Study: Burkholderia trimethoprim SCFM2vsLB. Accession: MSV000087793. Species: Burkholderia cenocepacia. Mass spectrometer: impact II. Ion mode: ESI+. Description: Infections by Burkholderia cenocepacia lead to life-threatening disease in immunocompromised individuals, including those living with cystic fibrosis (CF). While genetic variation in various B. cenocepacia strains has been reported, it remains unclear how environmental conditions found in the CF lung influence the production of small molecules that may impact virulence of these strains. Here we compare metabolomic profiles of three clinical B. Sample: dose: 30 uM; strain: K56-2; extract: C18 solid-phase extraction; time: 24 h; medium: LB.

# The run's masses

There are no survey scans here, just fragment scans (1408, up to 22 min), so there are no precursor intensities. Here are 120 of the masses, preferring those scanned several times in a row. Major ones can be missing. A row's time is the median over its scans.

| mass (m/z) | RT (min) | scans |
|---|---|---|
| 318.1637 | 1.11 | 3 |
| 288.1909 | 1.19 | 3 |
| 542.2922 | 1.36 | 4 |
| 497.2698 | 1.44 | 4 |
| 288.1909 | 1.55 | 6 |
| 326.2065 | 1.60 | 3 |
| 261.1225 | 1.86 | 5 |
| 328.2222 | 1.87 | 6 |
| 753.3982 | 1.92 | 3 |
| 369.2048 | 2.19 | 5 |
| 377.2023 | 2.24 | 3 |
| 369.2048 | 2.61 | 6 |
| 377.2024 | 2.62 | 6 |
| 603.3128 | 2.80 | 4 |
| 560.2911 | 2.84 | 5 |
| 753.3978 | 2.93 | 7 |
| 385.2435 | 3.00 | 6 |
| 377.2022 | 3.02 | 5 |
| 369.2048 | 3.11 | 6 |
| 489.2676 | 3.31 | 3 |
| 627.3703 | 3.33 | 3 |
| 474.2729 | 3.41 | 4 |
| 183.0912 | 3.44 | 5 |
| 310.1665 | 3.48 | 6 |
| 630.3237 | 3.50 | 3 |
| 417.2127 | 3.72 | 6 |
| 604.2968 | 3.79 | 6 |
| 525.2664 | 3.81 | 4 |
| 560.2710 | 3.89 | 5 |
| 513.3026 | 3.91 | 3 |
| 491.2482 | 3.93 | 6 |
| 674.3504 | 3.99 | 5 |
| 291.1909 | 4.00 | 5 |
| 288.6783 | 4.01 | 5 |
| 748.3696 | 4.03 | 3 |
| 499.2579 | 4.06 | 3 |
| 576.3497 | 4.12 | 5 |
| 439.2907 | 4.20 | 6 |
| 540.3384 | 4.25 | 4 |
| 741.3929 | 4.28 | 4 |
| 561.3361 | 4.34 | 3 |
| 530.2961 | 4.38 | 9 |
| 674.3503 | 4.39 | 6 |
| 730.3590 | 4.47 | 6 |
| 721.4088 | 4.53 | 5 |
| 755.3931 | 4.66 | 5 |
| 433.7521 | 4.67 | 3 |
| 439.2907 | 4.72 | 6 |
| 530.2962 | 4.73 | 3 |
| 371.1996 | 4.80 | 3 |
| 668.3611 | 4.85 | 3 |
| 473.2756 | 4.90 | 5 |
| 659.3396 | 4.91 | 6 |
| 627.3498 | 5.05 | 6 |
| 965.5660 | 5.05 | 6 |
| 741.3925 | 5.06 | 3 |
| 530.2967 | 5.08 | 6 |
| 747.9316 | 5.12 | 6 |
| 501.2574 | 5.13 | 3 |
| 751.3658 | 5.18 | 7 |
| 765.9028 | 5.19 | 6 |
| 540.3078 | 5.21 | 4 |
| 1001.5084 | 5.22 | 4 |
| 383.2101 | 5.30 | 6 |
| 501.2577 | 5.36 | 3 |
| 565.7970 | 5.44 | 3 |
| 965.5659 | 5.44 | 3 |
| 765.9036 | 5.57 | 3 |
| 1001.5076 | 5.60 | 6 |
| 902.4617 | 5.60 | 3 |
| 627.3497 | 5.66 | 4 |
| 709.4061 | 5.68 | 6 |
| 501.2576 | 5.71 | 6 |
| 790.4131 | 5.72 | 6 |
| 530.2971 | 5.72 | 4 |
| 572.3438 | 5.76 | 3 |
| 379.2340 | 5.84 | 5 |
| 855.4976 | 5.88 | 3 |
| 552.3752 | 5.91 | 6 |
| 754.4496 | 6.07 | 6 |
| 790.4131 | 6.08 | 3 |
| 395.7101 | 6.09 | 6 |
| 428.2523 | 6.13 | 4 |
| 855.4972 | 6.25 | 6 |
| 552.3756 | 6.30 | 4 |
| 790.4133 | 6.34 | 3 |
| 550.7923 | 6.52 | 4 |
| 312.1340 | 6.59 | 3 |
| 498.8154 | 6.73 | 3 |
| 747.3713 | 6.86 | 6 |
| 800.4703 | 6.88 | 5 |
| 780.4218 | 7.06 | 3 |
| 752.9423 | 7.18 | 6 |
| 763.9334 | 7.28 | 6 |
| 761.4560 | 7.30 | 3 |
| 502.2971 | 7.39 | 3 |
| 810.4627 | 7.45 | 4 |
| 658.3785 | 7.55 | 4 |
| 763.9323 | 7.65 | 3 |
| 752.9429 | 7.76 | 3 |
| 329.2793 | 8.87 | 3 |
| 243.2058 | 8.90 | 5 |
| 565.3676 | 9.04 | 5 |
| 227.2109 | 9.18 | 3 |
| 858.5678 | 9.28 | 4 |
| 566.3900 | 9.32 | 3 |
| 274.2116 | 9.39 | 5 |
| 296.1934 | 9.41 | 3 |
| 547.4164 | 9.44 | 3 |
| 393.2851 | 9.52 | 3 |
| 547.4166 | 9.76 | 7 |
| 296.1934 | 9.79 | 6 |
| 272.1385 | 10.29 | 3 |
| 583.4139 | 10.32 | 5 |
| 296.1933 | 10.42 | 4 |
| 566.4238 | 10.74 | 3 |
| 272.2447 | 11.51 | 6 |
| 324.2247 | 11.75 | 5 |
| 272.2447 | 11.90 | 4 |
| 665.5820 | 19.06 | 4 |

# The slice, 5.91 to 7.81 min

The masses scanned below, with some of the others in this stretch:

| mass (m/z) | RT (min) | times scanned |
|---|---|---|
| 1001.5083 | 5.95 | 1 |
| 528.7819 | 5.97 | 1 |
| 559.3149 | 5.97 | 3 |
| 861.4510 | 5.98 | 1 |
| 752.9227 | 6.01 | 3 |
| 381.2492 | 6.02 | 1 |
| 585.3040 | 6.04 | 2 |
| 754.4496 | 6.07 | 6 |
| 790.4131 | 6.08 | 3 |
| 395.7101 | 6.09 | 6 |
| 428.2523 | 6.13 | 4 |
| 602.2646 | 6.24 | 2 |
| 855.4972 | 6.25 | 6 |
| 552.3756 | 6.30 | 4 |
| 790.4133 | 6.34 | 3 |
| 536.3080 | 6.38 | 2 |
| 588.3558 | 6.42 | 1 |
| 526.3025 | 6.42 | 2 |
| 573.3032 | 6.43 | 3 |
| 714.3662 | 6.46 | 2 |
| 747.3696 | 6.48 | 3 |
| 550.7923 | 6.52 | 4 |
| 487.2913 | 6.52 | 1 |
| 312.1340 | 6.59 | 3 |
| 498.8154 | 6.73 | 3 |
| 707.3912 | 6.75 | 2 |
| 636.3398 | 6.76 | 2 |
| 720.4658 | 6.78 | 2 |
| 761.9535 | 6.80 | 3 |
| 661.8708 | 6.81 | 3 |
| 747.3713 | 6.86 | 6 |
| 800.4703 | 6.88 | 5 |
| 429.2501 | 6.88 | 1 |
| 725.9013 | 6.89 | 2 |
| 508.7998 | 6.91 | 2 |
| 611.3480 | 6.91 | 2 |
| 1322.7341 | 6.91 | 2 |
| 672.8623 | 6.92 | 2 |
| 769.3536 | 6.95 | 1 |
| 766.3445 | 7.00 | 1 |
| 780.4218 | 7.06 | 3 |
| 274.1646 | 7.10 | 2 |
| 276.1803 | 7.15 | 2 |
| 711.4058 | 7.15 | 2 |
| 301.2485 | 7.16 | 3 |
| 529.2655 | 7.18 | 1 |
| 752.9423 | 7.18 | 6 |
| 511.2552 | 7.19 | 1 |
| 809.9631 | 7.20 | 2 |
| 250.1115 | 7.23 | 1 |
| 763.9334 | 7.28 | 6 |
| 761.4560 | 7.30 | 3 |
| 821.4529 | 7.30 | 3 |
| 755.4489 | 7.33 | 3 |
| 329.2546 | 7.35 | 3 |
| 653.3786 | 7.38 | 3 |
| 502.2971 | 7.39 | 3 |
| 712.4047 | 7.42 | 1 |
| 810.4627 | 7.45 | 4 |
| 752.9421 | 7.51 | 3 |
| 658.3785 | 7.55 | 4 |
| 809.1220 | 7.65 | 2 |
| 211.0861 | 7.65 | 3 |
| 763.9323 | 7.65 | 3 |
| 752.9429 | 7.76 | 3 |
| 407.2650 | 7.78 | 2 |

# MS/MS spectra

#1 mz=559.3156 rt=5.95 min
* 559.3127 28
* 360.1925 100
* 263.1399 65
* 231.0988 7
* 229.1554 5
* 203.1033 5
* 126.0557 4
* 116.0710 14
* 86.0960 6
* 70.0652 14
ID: Low-mass fragments fit 116.0710 C5H10NO2+, 86.0960 C5H12N+, 70.0652 C4H8N+. Formula: undetermined. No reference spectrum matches.

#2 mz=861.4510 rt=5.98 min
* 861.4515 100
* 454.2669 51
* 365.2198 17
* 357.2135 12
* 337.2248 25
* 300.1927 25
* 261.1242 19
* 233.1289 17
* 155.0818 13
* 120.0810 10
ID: Ion formula probably C44H61N8O10+. Confidence 0.67.
Annotated peaks: m/z 120.0810 C8H10N+; m/z 155.0818 C7H11N2O2+; m/z 233.1289 C13H17N2O2+; m/z 300.1927 C15H22N7+; m/z 365.2198 C19H25N8+; m/z 861.4515 precursor

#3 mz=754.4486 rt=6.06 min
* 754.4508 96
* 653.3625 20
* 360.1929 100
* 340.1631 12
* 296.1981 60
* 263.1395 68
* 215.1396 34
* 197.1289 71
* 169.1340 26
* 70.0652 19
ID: Likely formula C39H59N7O8 ([M+H]+, ion C39H60N7O8+). Confidence 0.89. Class: Polypeptides.
Chance of each structure for C39H59N7O8 [M+H]+: 12% CC(C)C(N)C(=O)N1CCCC1C(=O)NC(C(=O)NC(C(=O)N1CCCC1C(=O)N1CCCC1C(=O)NC(Cc1ccccc1)C(=O)O)C(C)C)C(C)C (in silico); 88% something else
Annotated peaks: m/z 70.0652 C4H8N+; m/z 169.1340 C9H17N2O+; m/z 197.1289 C10H17N2O2+; m/z 215.1396 C10H19N2O3+; m/z 263.1395 C14H19N2O3+; m/z 296.1981 C17H28O4+•; m/z 360.1929 C20H22N7+; m/z 754.4508 precursor

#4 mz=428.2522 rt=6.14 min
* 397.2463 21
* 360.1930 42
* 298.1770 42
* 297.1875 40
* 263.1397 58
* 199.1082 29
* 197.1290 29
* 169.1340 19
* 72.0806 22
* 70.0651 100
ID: Low-mass fragments fit 169.1340 C9H17N2O+, 72.0806 C4H10N+, 70.0651 C4H8N+. Commonly read as 70.0651 (proline immonium), though other structures fit. Formula: undetermined. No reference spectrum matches.

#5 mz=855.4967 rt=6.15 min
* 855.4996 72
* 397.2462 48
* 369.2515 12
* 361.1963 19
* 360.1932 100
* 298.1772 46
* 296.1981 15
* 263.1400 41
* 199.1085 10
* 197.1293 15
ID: Tentatively CC(C)C(NC(=O)C(NC(=O)C1CCCN1C(=O)C(N)C(C)O)C(C)C)C(=O)NC(C(=O)N1CCCC1C(=O)N1CCCC1C(=O)NC(Cc1ccccc1)C(=O)O)C(C)C or a related isomer (C43H66N8O10, [M+H]+). Confidence 0.63. Class: Polypeptides.
Annotated peaks: m/z 296.1981 C17H28O4+•; m/z 298.1772 C15H20N7+; m/z 360.1932 C20H22N7+; m/z 369.2515 C19H29N8+; m/z 397.2462 C20H29N8O+; m/z 855.4996 precursor

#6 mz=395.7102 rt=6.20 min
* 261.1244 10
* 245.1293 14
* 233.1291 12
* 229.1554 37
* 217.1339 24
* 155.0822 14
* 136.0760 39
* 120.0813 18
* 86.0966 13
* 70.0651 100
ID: Low-mass fragments fit 136.0760 C8H10NO+, 86.0966 C5H12N+, 70.0651 C4H8N+. Commonly read as 136.0760 (tyrosine immonium), 70.0651 (proline immonium), though other structures fit. Formula: undetermined. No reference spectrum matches.

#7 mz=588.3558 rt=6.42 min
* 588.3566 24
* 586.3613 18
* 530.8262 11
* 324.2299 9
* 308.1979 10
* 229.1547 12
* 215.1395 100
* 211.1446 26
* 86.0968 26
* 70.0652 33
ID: Low-mass fragments fit 86.0968 C5H12N+, 70.0652 C4H8N+. Commonly read as 86.0968 (leucine or isoleucine immonium), 70.0652 (proline immonium), though other structures fit. Formula: undetermined. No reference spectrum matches.

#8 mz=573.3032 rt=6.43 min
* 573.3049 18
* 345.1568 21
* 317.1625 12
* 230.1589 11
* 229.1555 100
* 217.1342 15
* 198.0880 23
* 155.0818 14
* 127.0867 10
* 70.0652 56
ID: Likely formula C28H40N6O7 ([M+H]+, ion C28H41N6O7+). Confidence 0.97.
Annotated peaks: m/z 70.0652 C4H8N+; m/z 127.0867 C6H11N2O+; m/z 155.0818 C7H11N2O2+; m/z 198.0880 C8H12N3O3+; m/z 217.1342 C13H17N2O+; m/z 345.1568 C19H23NO5+•; m/z 573.3049 precursor

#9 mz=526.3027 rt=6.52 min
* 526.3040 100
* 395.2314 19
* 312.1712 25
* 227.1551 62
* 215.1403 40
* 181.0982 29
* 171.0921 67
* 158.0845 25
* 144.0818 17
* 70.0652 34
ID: Low-mass fragments fit 70.0652 C4H8N+. Commonly read as 70.0652 (proline immonium), though other structures fit. Formula: undetermined. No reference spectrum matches.

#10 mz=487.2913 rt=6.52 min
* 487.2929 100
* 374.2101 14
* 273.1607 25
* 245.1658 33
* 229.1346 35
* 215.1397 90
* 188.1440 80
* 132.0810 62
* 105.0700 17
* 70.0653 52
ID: Low-mass fragments fit 132.0810 C9H10N+, 105.0700 C8H9+, 70.0653 C4H8N+. Commonly read as 70.0653 (proline immonium), though other structures fit. Formula: undetermined. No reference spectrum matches.

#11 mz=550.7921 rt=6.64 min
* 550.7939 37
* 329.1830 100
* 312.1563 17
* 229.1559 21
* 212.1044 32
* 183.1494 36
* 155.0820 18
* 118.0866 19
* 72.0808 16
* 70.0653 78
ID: Low-mass fragments fit 118.0866 C5H12NO2+, 72.0808 C4H10N+, 70.0653 C4H8N+. Commonly read as 70.0653 (proline immonium), though other structures fit. Formula: undetermined. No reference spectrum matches.

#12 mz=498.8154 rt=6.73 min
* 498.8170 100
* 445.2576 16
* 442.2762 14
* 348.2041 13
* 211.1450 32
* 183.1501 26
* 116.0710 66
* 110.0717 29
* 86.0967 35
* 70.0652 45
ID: Low-mass fragments fit 116.0710 C5H10NO2+, 86.0967 C5H12N+, 70.0652 C4H8N+. Commonly read as 86.0967 (leucine or isoleucine immonium), 70.0652 (proline immonium), though other structures fit. Formula: undetermined. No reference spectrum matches.

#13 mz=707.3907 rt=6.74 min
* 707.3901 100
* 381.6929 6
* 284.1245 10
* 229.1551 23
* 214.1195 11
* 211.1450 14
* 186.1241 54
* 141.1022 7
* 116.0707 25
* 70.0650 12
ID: Low-mass fragments fit 141.1022 C7H13N2O+, 116.0707 C5H10NO2+, 70.0650 C4H8N+. Commonly read as 70.0650 (proline immonium), though other structures fit. Formula: undetermined. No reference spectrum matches.

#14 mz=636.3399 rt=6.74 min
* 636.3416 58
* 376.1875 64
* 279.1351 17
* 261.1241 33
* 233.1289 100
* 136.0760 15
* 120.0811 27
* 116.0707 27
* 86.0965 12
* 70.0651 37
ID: Likely formula C34H45N5O7 ([M+H]+, ion C34H46N5O7+). Confidence 0.98.
Chance of each structure for C34H45N5O7 [M+H]+: 7% CCC(C)C(NC(=O)C(N)Cc1ccccc1)C(=O)N1CCCC1C(=O)NC(Cc1ccc(O)cc1)C(=O)N1CCCC1C(=O)O (in silico); 3% CC(C)CC(NC(=O)C(N)Cc1ccccc1)C(=O)N1CCCC1C(=O)NC(Cc1ccc(O)cc1)C(=O)N1CCCC1C(=O)O (in silico); 90% something else
Annotated peaks: m/z 70.0651 C4H8N+; m/z 86.0965 C5H12N+; m/z 116.0707 C5H10NO2+; m/z 120.0811 C8H10N+; m/z 136.0760 C8H10NO+; m/z 233.1289 C13H17N2O2+; m/z 261.1241 C14H17N2O3+; m/z 636.3416 precursor

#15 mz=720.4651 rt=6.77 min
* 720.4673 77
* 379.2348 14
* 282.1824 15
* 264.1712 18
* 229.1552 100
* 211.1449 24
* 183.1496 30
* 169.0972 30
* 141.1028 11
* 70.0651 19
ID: Ion formula probably C36H62N7O8+. Confidence 0.74.
Annotated peaks: m/z 70.0651 C4H8N+; m/z 141.1028 C7H13N2O+; m/z 169.0972 C8H13N2O2+; m/z 183.1496 C10H19N2O+; m/z 211.1449 C11H19N2O2+; m/z 229.1552 C11H21N2O3+; m/z 264.1712 C14H22N3O2+; m/z 282.1824 C16H26O4+•; m/z 720.4673 precursor

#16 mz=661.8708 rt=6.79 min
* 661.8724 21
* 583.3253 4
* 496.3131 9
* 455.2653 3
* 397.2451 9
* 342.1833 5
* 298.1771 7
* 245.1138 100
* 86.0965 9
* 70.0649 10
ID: Low-mass fragments fit 86.0965 C5H12N+, 70.0649 C4H8N+. Formula: undetermined. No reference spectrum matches.

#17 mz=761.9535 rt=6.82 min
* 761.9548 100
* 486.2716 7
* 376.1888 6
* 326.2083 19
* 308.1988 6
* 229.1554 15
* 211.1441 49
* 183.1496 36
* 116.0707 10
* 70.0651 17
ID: Low-mass fragments fit 116.0707 C5H10NO2+, 70.0651 C4H8N+. Commonly read as 70.0651 (proline immonium), though other structures fit. Formula: undetermined. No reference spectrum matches.

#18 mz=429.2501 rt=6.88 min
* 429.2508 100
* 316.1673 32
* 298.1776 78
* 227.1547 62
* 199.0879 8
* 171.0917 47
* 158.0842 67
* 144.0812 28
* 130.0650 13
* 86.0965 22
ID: Likely formula C23H32N4O4 ([M+H]+, ion C23H33N4O4+). Confidence 0.83.
Annotated peaks: m/z 86.0965 C5H12N+; m/z 130.0650 C9H8N+; m/z 144.0812 C10H10N+; m/z 158.0842 C10H10N2+•; m/z 171.0917 C11H11N2+; m/z 227.1547 C15H19N2+; m/z 298.1776 C17H22N4O+•; m/z 429.2508 precursor

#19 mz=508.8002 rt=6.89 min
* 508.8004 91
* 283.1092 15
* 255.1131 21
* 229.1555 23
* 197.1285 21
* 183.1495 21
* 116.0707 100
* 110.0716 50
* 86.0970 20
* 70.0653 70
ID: Low-mass fragments fit 116.0707 C5H10NO2+, 110.0716 C5H8N3+, 70.0653 C4H8N+. Commonly read as 110.0716 (histidine immonium), 70.0653 (proline immonium), though other structures fit. Formula: undetermined. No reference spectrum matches.

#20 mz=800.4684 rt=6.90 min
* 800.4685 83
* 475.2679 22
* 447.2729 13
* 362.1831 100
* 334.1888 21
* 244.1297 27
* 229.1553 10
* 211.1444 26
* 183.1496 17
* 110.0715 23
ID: Low-mass fragments fit 110.0715 C5H8N3+. Commonly read as 110.0715 (histidine immonium), though other structures fit. Formula: undetermined. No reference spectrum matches.

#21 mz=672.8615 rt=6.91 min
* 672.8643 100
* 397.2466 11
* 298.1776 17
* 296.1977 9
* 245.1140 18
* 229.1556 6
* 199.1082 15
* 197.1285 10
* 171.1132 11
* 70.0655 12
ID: Low-mass fragments fit 171.1132 C8H15N2O2+, 70.0655 C4H8N+. Commonly read as 70.0655 (proline immonium), though other structures fit. Formula: undetermined. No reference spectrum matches.

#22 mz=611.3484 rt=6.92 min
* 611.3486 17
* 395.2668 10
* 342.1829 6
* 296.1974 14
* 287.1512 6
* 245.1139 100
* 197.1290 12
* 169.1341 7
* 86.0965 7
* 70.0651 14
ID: Low-mass fragments fit 86.0965 C5H12N+, 70.0651 C4H8N+. Formula: undetermined. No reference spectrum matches.

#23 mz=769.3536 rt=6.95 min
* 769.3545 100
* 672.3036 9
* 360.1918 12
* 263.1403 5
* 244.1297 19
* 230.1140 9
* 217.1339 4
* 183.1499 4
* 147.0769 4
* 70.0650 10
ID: Ion formula probably C39H50N6NaO9+. This ion alone may not settle the call. Confidence 0.66.
Annotated peaks: m/z 70.0650 C4H8N+; m/z 183.1499 C10H19N2O+; m/z 217.1339 C13H17N2O+; m/z 263.1403 C17H20NaO+; m/z 769.3545 precursor

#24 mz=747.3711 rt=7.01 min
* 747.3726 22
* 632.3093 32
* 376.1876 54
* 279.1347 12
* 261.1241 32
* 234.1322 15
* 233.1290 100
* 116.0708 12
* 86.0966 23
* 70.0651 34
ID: Likely formula C39H50N6O9 ([M+H]+, ion C39H51N6O9+). Confidence 0.96. Class: Polypeptides.
Chance of each structure for C39H50N6O9 [M+H]+: 18% CC(C)CC(NC(=O)C(Cc1ccccc1)NC(=O)C1CCC(=O)N1)C(=O)N1CCCC1C(=O)NC(Cc1ccc(O)cc1)C(=O)N1CCCC1C(=O)O (in silico); 82% something else
Annotated peaks: m/z 70.0651 C4H8N+; m/z 86.0966 C5H12N+; m/z 116.0708 C5H10NO2+; m/z 233.1290 C13H17N2O2+; m/z 261.1241 C14H17N2O3+; m/z 279.1347 C15H15N6+; m/z 747.3726 precursor

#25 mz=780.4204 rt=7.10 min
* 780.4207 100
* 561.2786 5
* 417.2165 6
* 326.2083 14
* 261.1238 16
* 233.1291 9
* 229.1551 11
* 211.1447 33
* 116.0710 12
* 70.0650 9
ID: Low-mass fragments fit 116.0710 C5H10NO2+, 70.0650 C4H8N+. Commonly read as 70.0650 (proline immonium), though other structures fit. Formula: undetermined. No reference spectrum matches.

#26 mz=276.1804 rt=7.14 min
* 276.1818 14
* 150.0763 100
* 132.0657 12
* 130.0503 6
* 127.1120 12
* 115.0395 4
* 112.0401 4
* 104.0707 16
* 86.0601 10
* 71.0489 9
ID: Ion formula probably C13H26NO5+. Confidence 0.82.
Annotated peaks: m/z 71.0489 C4H7O+; m/z 86.0601 C4H8NO+ loss of C9H18O4; m/z 104.0707 C4H10NO2+ loss of C9H16O3; m/z 112.0401 C5H6NO2+; m/z 115.0395 C5H7O3+ loss of C8H19NO2; m/z 127.1120 C8H15O+ loss of C5H11NO4; m/z 130.0503 C5H8NO3+ loss of C8H18O2; m/z 132.0657 C5H10NO3+ loss of C8H16O2; m/z 150.0763 C5H12NO4+ loss of C8H14O; m/z 276.1818 precursor

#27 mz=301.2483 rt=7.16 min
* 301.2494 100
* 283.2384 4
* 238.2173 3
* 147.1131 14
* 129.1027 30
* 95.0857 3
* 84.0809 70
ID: Tentatively Lys-C10:0, CCCCCCCCCC(=O)NC(CCCCN)C(=O)O (C16H32N2O3, [M+H]+). Confidence 0.64. Class: Carboxylic acids and derivatives.
Chance of each structure for C16H32N2O3 [M+H]+: 64% Lys-C10:0, CCCCCCCCCC(=O)NC(CCCCN)C(=O)O; 36% something else
Annotated peaks: m/z 84.0809 C5H10N+; m/z 95.0857 C7H11+; m/z 129.1027 C6H13N2O+ loss of C10H20O2; m/z 147.1131 C6H15N2O2+ loss of C10H18O; m/z 283.2384 C16H31N2O2+ loss of H2O; m/z 301.2494 precursor

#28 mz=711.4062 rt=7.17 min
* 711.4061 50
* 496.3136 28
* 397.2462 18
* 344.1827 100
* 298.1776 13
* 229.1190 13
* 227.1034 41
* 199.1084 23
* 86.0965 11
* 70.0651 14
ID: Low-mass fragments fit 86.0965 C5H12N+, 70.0651 C4H8N+. Formula: undetermined. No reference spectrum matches.

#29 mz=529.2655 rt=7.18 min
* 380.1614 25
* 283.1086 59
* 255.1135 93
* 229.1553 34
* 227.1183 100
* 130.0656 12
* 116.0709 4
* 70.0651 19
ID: Ion formula probably C27H37N4O7+. This ion alone may not settle the call. Confidence 0.73.
Annotated peaks: m/z 70.0651 C4H8N+; m/z 116.0709 C5H10NO2+; m/z 130.0656 C9H8N+; m/z 227.1183 C14H15N2O+; m/z 229.1553 C11H21N2O3+; m/z 255.1135 C15H15N2O2+

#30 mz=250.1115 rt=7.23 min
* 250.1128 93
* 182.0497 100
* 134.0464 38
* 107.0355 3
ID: Likely formula C11H15N5S ([M+H]+, ion C11H16N5S+). Confidence 0.90. Class: Imidazopyrimidines.
Chance of each structure for C11H15N5S [M+H]+: 35% N-(3-methylbut-2-enyl)-2-methylsulfanyl-7H-purin-6-amine, CSc1nc(NCC=C(C)C)c2[nH]cnc2n1; 8% N-(3-methylbut-1-enyl)-2-methylsulfanyl-7H-purin-6-amine, CSc1nc(NC=CC(C)C)c2[nH]cnc2n1; 7% 3-methyl-N-(2-methylsulfanyl-7H-purin-6-yl)butan-1-imine, CSc1nc(N=CCC(C)C)c2[nH]cnc2n1; 4% N-(3-methylbut-2-enyl)-8-methylsulfanyl-7H-purin-6-amine, CSc1nc2ncnc(NCC=C(C)C)c2[nH]1; 46% something else
Annotated peaks: m/z 134.0464 C5H4N5+ loss of C6H12S; m/z 182.0497 C6H8N5S+ loss of C5H8; m/z 250.1128 precursor

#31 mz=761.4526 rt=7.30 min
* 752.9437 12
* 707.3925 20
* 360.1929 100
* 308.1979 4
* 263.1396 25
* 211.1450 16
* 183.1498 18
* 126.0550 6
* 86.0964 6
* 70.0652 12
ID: Low-mass fragments fit 126.0550 C6H8NO2+, 86.0964 C5H12N+, 70.0652 C4H8N+. Formula: undetermined. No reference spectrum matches.

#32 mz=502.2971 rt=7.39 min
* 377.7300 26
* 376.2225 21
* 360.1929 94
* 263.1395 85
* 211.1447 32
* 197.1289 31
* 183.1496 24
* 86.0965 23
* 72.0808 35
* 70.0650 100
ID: Low-mass fragments fit 86.0965 C5H12N+, 72.0808 C4H10N+, 70.0650 C4H8N+. Commonly read as 86.0965 (leucine or isoleucine immonium), 70.0650 (proline immonium), though other structures fit. Formula: undetermined. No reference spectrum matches.

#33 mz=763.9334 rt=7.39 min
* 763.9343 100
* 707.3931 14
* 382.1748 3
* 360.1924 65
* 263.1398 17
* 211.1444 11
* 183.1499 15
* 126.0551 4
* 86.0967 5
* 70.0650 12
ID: Low-mass fragments fit 126.0551 C6H8NO2+, 86.0967 C5H12N+, 70.0650 C4H8N+. Commonly read as 70.0650 (proline immonium), though other structures fit. Formula: undetermined. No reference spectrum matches.

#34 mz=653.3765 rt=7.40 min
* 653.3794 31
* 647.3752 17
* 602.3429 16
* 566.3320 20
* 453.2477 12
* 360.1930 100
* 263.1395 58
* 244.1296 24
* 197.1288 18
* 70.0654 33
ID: Low-mass fragments fit 70.0654 C4H8N+. Commonly read as 70.0654 (proline immonium), though other structures fit. Formula: undetermined. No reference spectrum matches.

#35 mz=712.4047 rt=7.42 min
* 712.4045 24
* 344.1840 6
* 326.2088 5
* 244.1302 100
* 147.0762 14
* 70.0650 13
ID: Low-mass fragments fit 147.0762 C5H11N2O3+, 70.0650 C4H8N+. Formula: undetermined. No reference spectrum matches.

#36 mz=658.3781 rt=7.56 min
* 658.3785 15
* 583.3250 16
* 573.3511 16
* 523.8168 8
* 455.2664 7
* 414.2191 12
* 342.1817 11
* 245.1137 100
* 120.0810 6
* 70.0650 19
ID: Low-mass fragments fit 120.0810 C8H10N+, 70.0650 C4H8N+. Commonly read as 70.0650 (proline immonium), though other structures fit. Formula: undetermined. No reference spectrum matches.

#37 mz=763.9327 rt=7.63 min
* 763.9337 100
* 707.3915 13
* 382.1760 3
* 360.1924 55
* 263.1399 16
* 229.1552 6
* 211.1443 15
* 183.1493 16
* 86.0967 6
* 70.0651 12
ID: Low-mass fragments fit 86.0967 C5H12N+, 70.0651 C4H8N+. Commonly read as 70.0651 (proline immonium), though other structures fit. Formula: undetermined. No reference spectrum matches.

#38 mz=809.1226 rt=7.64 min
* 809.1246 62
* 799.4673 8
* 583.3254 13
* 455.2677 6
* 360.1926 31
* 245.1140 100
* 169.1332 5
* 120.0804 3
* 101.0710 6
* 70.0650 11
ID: Low-mass fragments fit 169.1332 C9H17N2O+, 101.0710 C4H9N2O+, 70.0650 C4H8N+. Formula: undetermined. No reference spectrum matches.

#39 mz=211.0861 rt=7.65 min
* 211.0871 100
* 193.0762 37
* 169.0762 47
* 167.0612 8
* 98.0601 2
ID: Tentatively 1-acetyl beta carboline, CC(=O)c1nccc2c1[nH]c1ccccc12 (C13H10N2O, [M+H]+). Confidence 0.57.
Chance of each structure for C13H10N2O [M+H]+: 57% 1-acetyl beta carboline, CC(=O)c1nccc2c1[nH]c1ccccc12; 4% 1-(9H-pyrido[3,4-b]indol-3-yl)ethanone, CC(=O)c1cc2c(cn1)[nH]c1ccccc12; 39% something else
Annotated peaks: m/z 167.0612 C11H7N2+ loss of C2H4O; m/z 169.0762 C11H9N2+ loss of C2H2O; m/z 193.0762 C13H9N2+ loss of H2O; m/z 211.0871 precursor

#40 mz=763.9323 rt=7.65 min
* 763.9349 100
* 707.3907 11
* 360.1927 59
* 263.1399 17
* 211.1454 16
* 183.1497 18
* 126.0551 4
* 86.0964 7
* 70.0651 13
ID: Low-mass fragments fit 126.0551 C6H8NO2+, 86.0964 C5H12N+, 70.0651 C4H8N+. Commonly read as 70.0651 (proline immonium), though other structures fit. Formula: undetermined. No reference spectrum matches.

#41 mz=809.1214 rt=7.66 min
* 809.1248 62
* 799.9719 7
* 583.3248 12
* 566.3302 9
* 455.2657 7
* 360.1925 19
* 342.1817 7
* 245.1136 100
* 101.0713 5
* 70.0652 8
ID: Low-mass fragments fit 101.0713 C4H9N2O+, 70.0652 C4H8N+. Formula: undetermined. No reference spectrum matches.

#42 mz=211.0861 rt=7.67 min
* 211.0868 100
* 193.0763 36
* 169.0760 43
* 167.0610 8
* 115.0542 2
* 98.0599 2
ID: [M+H]+ of C13H10N2O, probably 1-acetyl beta carboline, CC(=O)c1nccc2c1[nH]c1ccccc12. Confidence 0.74.
Chance of each structure for C13H10N2O [M+H]+: 74% 1-acetyl beta carboline, CC(=O)c1nccc2c1[nH]c1ccccc12; 5% 1-(3H-benzo[e]benzimidazol-2-yl)ethanone, CC(=O)c1nc2c(ccc3ccccc32)[nH]1; 21% something else
Annotated peaks: m/z 115.0542 C9H7+ loss of C4H4N2O; m/z 167.0610 C11H7N2+ loss of C2H4O; m/z 169.0760 C11H9N2+ loss of C2H2O; m/z 193.0763 C13H9N2+ loss of H2O; m/z 211.0868 precursor

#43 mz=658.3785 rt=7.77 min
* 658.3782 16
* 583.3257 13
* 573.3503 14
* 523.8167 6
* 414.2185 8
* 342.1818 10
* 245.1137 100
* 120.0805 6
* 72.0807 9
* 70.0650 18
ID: Low-mass fragments fit 120.0805 C8H10N+, 72.0807 C4H10N+, 70.0650 C4H8N+. Commonly read as 70.0650 (proline immonium), though other structures fit. Formula: undetermined. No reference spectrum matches.

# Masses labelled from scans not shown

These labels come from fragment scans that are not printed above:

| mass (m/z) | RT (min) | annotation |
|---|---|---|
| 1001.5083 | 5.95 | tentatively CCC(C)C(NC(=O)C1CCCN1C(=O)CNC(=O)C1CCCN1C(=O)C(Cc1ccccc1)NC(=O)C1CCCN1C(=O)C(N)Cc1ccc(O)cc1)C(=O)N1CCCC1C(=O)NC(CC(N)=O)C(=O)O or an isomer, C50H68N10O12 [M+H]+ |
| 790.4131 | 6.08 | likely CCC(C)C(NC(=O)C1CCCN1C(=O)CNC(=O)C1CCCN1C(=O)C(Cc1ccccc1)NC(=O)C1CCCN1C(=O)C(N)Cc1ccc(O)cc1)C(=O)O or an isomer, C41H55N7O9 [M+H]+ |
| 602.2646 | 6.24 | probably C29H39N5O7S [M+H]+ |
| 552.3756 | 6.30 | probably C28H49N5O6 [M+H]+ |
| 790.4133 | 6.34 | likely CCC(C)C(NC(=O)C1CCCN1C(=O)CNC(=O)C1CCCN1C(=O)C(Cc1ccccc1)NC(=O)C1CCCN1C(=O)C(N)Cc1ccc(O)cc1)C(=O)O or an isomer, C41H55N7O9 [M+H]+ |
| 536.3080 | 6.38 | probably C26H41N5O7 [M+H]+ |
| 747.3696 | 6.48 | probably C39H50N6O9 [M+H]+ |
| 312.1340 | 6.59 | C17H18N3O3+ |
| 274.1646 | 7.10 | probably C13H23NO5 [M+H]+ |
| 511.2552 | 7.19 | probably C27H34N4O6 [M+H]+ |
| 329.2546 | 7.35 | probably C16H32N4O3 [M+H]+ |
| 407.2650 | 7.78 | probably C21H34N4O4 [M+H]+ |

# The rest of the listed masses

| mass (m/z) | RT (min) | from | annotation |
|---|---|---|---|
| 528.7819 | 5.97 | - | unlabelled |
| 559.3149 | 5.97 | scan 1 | unlabelled |
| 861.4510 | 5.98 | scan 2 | tentatively C44H61N8O10+ |
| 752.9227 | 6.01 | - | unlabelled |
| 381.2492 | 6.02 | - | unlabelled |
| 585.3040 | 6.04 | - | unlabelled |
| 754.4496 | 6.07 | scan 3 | probably C39H59N7O8 [M+H]+ |
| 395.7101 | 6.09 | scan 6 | unlabelled |
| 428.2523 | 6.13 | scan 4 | unlabelled |
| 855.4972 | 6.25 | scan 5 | tentatively CC(C)C(NC(=O)C(NC(=O)C1CCCN1C(=O)C(N)C(C)O)C(C)C)C(=O)NC(C(=O)N1CCCC1C(=O)N1CCCC1C(=O)NC(Cc1ccccc1)C(=O)O)C(C)C or an isomer, C43H66N8O10 [M+H]+ |
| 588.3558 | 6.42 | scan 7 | unlabelled |
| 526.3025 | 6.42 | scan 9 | unlabelled |
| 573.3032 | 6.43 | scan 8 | probably C28H40N6O7 [M+H]+ |
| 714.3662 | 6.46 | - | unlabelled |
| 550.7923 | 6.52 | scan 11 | unlabelled |
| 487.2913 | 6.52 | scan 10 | unlabelled |
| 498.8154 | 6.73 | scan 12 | unlabelled |
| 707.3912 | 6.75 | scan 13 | unlabelled |
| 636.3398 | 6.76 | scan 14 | probably C34H45N5O7 [M+H]+ |
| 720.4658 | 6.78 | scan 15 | tentatively C36H62N7O8+ |
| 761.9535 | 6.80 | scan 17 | unlabelled |
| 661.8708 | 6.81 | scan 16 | unlabelled |
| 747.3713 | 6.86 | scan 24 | probably C39H50N6O9 [M+H]+ |
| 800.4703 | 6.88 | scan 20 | unlabelled |
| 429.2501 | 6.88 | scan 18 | probably C23H32N4O4 [M+H]+ |
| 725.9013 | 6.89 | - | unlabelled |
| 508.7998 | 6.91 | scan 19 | unlabelled |
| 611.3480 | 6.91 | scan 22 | unlabelled |
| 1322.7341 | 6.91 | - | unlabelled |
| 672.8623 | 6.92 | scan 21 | unlabelled |
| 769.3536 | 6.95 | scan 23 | tentatively C39H50N6NaO9+ |
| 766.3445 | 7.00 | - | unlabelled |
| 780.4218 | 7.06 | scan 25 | unlabelled |
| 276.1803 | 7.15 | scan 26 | tentatively C13H26NO5+ |
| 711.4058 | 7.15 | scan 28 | unlabelled |
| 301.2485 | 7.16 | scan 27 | tentatively Lys-C10:0, C16H32N2O3 [M+H]+ |
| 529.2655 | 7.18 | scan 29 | tentatively C27H37N4O7+ |
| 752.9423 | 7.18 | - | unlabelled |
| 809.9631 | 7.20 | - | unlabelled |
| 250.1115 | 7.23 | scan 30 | probably C11H15N5S [M+H]+ |
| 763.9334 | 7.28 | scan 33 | unlabelled |
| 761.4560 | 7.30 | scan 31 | unlabelled |
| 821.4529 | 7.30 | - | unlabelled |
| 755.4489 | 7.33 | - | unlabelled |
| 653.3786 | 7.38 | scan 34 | unlabelled |
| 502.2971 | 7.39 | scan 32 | unlabelled |
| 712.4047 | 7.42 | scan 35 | unlabelled |
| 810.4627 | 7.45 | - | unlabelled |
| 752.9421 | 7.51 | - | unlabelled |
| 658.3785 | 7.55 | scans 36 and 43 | unlabelled |
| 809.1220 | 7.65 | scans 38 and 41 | unlabelled |
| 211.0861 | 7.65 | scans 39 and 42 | likely 1-acetyl beta carboline, C13H10N2O [M+H]+ |
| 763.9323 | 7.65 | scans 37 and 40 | unlabelled |
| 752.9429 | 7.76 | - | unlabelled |